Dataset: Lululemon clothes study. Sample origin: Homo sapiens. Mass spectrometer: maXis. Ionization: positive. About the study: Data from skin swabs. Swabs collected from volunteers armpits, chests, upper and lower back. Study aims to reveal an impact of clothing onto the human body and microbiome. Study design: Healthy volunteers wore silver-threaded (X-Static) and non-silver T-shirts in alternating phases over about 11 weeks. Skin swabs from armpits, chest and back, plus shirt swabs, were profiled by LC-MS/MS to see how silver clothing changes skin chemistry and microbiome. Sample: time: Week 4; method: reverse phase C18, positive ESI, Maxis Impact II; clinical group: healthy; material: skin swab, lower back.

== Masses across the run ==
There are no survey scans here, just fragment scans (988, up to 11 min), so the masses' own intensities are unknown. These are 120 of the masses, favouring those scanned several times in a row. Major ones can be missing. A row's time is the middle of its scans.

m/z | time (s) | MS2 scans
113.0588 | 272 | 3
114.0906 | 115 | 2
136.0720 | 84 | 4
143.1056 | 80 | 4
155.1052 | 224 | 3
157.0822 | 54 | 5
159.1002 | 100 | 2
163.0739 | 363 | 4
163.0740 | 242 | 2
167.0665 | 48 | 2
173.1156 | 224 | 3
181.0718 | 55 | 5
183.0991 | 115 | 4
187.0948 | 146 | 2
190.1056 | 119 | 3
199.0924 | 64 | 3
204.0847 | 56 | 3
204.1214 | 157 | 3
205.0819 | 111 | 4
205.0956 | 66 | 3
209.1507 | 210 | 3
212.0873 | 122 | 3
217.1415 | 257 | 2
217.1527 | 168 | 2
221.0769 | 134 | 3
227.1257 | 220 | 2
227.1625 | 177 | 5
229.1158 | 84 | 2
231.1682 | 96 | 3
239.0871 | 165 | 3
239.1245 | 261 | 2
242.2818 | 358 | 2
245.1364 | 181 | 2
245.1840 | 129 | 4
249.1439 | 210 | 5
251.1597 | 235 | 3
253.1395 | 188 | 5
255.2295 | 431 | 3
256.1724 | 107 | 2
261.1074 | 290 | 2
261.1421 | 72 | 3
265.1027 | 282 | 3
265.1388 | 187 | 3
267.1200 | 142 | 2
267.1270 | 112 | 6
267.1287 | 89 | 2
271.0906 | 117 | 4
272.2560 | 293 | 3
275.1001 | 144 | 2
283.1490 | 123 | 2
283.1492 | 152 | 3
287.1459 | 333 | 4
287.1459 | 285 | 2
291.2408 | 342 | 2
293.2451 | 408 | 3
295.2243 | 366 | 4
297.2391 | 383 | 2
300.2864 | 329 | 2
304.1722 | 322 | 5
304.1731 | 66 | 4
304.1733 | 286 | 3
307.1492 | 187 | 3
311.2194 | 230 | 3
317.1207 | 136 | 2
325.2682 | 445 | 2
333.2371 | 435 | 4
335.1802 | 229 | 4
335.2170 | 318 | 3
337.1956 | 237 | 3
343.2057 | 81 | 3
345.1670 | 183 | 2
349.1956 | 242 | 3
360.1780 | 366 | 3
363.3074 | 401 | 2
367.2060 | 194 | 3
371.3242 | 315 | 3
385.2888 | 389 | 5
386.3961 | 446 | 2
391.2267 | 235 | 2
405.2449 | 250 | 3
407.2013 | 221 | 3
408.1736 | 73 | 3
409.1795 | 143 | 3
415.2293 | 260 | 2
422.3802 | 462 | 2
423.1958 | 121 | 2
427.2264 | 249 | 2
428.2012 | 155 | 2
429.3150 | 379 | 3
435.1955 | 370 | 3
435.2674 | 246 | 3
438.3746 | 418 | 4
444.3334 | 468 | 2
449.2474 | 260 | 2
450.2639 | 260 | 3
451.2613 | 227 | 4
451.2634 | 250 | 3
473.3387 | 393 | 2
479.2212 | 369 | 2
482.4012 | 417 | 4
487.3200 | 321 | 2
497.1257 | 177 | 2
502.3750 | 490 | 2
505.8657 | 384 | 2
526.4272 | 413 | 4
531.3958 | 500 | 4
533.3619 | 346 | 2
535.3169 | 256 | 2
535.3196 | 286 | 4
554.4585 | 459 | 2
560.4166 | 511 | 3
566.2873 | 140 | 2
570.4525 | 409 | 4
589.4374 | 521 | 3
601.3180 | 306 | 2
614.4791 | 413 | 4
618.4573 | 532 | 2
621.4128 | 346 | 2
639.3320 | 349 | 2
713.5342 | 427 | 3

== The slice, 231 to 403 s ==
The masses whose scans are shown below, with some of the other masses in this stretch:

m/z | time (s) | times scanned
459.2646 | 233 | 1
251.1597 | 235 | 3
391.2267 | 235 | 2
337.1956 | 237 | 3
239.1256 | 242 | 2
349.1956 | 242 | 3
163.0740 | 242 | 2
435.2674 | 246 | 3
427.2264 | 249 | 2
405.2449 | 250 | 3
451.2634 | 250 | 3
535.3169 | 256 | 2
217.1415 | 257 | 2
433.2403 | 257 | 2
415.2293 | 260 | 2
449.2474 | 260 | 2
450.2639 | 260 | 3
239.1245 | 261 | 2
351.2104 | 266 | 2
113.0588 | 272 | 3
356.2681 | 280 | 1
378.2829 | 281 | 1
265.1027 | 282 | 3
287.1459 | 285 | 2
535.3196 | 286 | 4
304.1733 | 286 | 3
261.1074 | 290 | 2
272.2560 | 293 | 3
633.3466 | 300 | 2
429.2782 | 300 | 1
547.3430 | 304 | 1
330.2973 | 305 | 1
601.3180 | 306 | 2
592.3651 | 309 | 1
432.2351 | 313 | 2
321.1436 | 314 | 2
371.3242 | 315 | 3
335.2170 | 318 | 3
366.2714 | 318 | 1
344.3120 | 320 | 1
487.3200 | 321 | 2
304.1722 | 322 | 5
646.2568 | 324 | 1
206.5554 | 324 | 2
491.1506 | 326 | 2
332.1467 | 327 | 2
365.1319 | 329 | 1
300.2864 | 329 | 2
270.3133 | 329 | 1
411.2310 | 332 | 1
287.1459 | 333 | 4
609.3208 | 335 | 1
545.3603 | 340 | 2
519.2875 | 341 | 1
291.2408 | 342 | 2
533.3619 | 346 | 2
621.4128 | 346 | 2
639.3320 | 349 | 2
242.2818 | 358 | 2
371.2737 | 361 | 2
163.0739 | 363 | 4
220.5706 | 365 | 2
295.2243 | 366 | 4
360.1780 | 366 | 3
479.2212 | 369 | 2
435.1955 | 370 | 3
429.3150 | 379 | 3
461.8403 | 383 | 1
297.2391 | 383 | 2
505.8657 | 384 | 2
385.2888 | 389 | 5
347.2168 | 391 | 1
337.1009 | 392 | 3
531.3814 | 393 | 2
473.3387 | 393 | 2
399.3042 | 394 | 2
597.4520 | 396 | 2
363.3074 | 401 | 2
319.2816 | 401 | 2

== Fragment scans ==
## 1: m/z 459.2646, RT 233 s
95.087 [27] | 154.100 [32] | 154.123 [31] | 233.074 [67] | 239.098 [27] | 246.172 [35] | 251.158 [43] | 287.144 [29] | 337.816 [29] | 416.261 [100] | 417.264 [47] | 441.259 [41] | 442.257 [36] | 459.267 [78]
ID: Precursor loses H2O to 441.259, HNCO to 416.261. Small ions: 95.087 C7H11+.

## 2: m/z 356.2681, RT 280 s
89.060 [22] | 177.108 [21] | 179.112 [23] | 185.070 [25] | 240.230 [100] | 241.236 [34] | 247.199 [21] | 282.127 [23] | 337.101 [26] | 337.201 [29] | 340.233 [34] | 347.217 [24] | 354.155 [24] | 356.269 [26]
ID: Small ions: 89.060 C4H9O2+.

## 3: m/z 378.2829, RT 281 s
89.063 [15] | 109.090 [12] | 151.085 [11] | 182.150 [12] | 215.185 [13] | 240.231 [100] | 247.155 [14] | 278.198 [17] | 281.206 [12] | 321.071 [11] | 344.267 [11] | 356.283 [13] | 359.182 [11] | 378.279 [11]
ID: Candidate ion formulas, none certain: C19H40NO6+, score 0.16.

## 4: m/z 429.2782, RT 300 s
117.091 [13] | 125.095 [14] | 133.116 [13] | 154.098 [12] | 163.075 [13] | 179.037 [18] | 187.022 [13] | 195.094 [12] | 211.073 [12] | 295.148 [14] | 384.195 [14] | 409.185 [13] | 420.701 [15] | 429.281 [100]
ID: Ion formula probably C21H42NaO7+. This ion alone may not settle the call.

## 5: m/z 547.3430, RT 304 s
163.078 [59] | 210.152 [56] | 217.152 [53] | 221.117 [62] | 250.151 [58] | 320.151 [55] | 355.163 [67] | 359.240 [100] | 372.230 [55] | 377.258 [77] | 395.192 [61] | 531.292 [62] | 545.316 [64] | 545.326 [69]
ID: Ion formula probably C28H51O10+. A better scan would help confirm this. Much of the strong signal is not assigned to this ion.

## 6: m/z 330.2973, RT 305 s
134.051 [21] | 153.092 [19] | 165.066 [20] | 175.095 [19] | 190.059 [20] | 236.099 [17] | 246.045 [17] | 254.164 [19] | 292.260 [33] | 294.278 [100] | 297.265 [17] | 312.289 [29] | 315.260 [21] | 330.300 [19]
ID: Precursor loses H2O to 312.289, 2 H2O to 294.278. Ion formula probably C19H40NO3+. A better scan would help confirm this. Much of the strong signal is not assigned to this ion.

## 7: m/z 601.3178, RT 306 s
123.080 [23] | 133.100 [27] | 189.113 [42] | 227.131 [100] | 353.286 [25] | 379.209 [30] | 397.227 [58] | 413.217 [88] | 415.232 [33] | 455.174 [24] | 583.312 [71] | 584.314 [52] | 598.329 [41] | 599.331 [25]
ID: Precursor loses H2O to 583.312.

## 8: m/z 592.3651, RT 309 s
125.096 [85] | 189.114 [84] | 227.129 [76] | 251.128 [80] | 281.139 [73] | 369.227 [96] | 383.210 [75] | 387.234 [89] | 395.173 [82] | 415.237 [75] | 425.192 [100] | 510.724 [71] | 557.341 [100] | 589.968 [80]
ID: Composition C29H54NO11+; not identified further. A better scan would help confirm this. (p = 0.92)

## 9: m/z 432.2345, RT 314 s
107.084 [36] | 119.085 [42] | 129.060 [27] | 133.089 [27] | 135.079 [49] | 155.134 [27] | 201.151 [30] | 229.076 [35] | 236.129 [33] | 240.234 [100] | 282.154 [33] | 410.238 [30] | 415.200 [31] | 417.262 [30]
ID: Ion formula probably C24H34NO6+. A better scan would help confirm this.

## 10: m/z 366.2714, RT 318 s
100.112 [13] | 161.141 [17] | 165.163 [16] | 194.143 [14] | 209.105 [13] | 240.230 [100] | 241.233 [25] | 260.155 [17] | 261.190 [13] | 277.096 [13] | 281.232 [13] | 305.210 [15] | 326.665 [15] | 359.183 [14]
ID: Small ions: 161.141 C6H17N4O+, 100.112 C6H14N+.

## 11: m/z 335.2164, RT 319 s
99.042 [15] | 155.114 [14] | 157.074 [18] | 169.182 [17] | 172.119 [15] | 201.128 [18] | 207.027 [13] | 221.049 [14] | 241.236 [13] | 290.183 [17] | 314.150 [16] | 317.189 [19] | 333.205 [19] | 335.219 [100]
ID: Ion formula probably C18H32NaO4+. This ion alone may not settle the call. Much of the strong signal is not assigned to this ion.

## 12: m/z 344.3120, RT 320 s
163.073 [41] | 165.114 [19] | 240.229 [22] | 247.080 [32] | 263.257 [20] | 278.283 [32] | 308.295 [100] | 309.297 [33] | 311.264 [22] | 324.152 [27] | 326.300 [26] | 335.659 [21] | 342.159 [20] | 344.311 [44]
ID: Precursor loses H2O to 326.300. Ion formula probably C20H42NO3+. A better scan would help confirm this. Much of the strong signal is not assigned to this ion.

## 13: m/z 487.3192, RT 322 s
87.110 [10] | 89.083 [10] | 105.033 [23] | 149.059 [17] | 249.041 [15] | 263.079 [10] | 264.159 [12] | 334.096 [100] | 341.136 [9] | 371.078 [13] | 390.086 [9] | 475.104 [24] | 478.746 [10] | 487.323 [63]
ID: Ion formula probably C24H48NaO8+. This ion alone may not settle the call. Much of the strong signal is not assigned to this ion.

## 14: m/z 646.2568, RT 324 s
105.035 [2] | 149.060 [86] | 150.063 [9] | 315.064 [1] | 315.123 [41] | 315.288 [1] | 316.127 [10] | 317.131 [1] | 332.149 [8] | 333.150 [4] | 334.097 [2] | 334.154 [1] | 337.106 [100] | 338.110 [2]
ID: Tentatively Diethylene glycol dibenzoate, O=C(OCCOCCOC(=O)c1ccccc1)c1ccccc1 (C18H18O5, [2M+NH4]+). This ion alone may not settle the call. (p = 0.51)

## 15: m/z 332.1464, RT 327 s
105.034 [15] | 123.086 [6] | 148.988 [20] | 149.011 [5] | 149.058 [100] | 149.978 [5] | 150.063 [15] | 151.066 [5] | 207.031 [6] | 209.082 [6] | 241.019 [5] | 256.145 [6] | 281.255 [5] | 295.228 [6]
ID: Appears at about the same time as scan 14, and the two masses fit one molecule, C18H18O5, as [2M+NH4]+ there and [M+NH4]+ here. The ion is then C18H22NO5+.

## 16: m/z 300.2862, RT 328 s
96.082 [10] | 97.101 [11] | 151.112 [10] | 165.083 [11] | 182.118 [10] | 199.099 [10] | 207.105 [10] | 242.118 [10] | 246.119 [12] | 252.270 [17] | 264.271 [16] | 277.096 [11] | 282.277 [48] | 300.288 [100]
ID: Precursor loses H2O to 282.277. Ion formula probably C18H38NO2+. A better scan would help confirm this.

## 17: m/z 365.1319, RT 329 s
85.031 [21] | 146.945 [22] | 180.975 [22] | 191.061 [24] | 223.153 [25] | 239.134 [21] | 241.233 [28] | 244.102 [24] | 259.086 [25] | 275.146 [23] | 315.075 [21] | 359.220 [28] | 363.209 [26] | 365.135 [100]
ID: Ion formula probably C20H22NaO5+. This ion alone may not settle the call. Much of the strong signal is not assigned to this ion.

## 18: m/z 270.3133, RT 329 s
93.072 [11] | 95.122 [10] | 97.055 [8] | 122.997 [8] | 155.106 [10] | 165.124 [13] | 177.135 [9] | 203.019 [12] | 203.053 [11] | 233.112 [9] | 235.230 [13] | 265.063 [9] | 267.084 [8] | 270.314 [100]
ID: Ion formula probably C18H40N+. A better scan would help confirm this.

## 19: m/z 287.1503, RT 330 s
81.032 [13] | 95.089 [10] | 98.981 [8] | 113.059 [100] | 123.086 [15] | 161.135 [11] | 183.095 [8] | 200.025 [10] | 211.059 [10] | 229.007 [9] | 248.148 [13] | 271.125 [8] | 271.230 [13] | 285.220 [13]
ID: Tentatively C=C(C)C(=O)OCCOCCOCCOC(=O)C(=C)C (C14H22O6, [M+H]+). A better scan would help confirm this. (p = 0.64).
Candidates for C14H22O6 [M+H]+, with the chance of each: C=C(C)C(=O)OCCOCCOCCOC(=O)C(=C)C, p=64%; not listed, p=36%

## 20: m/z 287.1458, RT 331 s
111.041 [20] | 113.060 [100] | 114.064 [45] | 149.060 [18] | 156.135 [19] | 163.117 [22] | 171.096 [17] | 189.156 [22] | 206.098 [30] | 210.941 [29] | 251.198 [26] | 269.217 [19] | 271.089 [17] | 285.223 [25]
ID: Ion formula probably C14H23O6+. A better scan would help confirm this. Much of the strong signal is not assigned to this ion.

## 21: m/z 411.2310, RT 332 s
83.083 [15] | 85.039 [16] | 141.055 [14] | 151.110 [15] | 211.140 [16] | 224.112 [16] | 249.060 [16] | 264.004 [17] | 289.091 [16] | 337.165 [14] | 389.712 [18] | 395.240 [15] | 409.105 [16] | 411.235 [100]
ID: Ion formula probably C20H36NaO7+. This ion alone may not settle the call. Much of the strong signal is not assigned to this ion.

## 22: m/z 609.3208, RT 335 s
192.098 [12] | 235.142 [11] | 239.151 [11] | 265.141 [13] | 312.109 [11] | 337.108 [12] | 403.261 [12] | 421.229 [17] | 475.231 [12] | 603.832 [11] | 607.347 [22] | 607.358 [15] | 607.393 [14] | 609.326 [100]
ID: Ion formula probably C30H50NaO11+. This ion alone may not settle the call. (p = 0.78)

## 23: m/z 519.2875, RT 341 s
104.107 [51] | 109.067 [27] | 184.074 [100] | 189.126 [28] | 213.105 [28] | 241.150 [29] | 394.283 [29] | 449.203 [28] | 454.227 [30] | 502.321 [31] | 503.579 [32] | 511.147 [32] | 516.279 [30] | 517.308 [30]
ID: Small ions: 109.067 C7H9O+, 104.107 C5H14NO+.

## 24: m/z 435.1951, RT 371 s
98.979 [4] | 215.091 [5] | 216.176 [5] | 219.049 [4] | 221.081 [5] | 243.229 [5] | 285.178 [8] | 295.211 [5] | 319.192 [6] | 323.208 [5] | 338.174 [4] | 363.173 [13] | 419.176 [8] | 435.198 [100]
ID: No annotation.

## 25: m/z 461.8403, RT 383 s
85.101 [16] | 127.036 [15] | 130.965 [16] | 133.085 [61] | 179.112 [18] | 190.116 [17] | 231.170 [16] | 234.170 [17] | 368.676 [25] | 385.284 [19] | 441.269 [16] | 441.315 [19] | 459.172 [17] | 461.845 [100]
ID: Small ions: 85.101 C6H13+.

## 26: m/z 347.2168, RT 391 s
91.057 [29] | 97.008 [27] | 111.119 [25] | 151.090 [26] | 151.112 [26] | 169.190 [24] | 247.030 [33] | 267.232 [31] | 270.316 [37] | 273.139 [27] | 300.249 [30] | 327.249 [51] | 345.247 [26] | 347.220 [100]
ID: Small ions: 111.119 C8H15+.

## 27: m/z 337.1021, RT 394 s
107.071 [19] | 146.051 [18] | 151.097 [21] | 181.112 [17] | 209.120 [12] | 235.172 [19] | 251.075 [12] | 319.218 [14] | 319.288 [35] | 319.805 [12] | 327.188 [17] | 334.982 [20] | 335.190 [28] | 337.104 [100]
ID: Ion formula probably C18H18NaO5+. This ion alone may not settle the call. Much of the strong signal is not assigned to this ion.

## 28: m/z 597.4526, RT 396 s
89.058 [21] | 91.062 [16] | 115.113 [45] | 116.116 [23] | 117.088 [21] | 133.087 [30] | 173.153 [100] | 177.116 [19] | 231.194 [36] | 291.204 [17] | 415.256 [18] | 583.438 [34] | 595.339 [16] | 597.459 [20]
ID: Ion formula probably C31H65O10+. A better scan would help confirm this. (p = 0.89).
Candidates for C31H64O10 [M+H]+, with the chance of each: CCCCOCC(C)OCC(C)OCC(C)OCC(C)OCC(C)OCC(C)OCC(C)OCC(C)OCC(C)O, p=15%; CCCCOC(C)COC(C)COC(C)COC(C)COC(C)COC(C)COC(C)COC(C)COC(C)CO, p=12%; not listed, p=73%

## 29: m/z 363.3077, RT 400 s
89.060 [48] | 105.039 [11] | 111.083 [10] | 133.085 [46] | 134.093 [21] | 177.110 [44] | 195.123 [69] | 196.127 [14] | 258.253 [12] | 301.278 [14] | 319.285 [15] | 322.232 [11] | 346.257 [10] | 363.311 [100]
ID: Ion formula probably C20H43O5+. A better scan would help confirm this.

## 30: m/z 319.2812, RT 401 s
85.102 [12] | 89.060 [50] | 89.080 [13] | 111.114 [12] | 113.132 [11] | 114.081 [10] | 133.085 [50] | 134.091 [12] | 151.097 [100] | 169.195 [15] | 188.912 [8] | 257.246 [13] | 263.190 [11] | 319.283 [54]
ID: Ion C18H39O4+, likely [M+H]+ of C18H38O4; structure open. A better scan would help confirm this. (p = 0.88).
Candidates for C18H38O4 [M+H]+, with the chance of each: Triethylene Glycol Monododecyl Ether, CCCCCCCCCCCCOCCOCCOCCO, p=13%; not listed, p=87%

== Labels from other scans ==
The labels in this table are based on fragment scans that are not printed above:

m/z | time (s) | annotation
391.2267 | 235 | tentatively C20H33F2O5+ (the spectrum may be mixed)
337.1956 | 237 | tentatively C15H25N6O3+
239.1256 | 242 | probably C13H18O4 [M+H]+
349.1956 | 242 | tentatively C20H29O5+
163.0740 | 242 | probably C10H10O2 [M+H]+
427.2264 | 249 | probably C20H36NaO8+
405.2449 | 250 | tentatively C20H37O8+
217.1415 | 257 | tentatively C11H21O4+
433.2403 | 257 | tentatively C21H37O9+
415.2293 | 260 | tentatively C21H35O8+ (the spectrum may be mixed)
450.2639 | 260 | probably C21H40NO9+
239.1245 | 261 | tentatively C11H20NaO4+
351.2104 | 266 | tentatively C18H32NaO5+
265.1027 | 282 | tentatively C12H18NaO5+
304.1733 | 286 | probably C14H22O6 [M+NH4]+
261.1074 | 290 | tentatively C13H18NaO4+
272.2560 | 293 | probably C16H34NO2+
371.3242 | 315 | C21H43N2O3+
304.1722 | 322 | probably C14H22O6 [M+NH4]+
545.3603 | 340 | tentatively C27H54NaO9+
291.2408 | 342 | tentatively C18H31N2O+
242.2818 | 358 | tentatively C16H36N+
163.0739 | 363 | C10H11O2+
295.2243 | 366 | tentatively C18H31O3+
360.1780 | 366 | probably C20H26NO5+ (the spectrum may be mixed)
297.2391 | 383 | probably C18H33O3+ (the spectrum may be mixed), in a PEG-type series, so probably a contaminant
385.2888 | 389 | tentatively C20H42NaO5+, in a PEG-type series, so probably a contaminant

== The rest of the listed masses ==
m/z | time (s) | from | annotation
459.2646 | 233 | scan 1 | unknown
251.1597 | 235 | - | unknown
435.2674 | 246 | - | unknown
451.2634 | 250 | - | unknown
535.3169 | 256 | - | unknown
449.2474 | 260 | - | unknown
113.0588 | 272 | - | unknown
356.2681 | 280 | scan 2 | unknown
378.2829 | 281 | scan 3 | unknown
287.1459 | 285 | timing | probably [M+H]+ of the molecule that gives 304.1733 (C14H22O6)
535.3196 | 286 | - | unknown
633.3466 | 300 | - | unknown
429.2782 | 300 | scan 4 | tentatively C21H42NaO7+
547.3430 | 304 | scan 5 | tentatively C28H51O10+ (the spectrum may be mixed)
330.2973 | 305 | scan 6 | tentatively C19H40NO3+ (the spectrum may be mixed)
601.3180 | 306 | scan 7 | unknown
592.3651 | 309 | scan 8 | probably C29H54NO11+
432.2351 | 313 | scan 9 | tentatively C24H34NO6+
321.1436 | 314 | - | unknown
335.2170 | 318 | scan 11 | tentatively C18H32NaO4+ (the spectrum may be mixed)
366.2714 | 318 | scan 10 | unknown
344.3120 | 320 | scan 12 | tentatively C20H42NO3+ (the spectrum may be mixed)
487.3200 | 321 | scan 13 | tentatively C24H48NaO8+ (the spectrum may be mixed)
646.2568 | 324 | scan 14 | tentatively Diethylene glycol dibenzoate, C18H18O5 [2M+NH4]+, usually a lab contaminant
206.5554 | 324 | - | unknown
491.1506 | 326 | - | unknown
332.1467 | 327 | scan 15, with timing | probably [M+NH4]+ of the molecule that gives 646.2568 (tentatively Diethylene glycol dibenzoate), usually a lab contaminant
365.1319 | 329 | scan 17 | tentatively C20H22NaO5+ (the spectrum may be mixed)
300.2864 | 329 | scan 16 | tentatively C18H38NO2+
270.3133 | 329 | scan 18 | tentatively C18H40N+
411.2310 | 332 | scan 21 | tentatively C20H36NaO7+ (the spectrum may be mixed)
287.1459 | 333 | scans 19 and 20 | tentatively C=C(C)C(=O)OCCOCCOCCOC(=O)C(=C)C, C14H22O6 [M+H]+, usually a lab contaminant
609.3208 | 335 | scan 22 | tentatively C30H50NaO11+
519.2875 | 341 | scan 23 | unknown
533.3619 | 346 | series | likely an ethoxylated polymer, one of a series with steps of C2H4O
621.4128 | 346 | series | likely an ethoxylated polymer, one of a series with steps of C2H4O
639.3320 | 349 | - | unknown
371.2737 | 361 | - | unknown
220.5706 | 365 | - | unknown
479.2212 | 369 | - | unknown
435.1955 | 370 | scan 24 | unknown
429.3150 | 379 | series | likely an ethoxylated polymer, one of a series with steps of C2H4O
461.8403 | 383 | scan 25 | unknown
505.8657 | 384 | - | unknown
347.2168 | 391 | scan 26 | unknown
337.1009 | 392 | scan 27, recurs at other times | tentatively C18H18NaO5+ (the spectrum may be mixed) (perhaps background, or a peak's tail)
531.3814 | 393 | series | likely an ethoxylated polymer, one of a series with steps of C2H4O
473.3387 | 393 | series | likely an ethoxylated polymer, one of a series with steps of C2H4O
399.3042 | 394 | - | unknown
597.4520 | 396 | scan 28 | tentatively C31H65O10+
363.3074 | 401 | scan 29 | tentatively C20H43O5+, in a PEG-type series, so probably a contaminant
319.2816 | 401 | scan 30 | probably C18H38O4 [M+H]+, in a PEG-type series, so probably a contaminant

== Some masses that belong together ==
- At 286 s, 2 masses probably come from one molecule, C14H22O6: 304.1733 [M+NH4]+ and 287.1459 [M+H]+.
- At 324 s, 2 masses probably come from one molecule, tentatively Diethylene glycol dibenzoate (C18H18O5), usually a lab contaminant: 646.2568 [2M+NH4]+ and 332.1467 [M+NH4]+.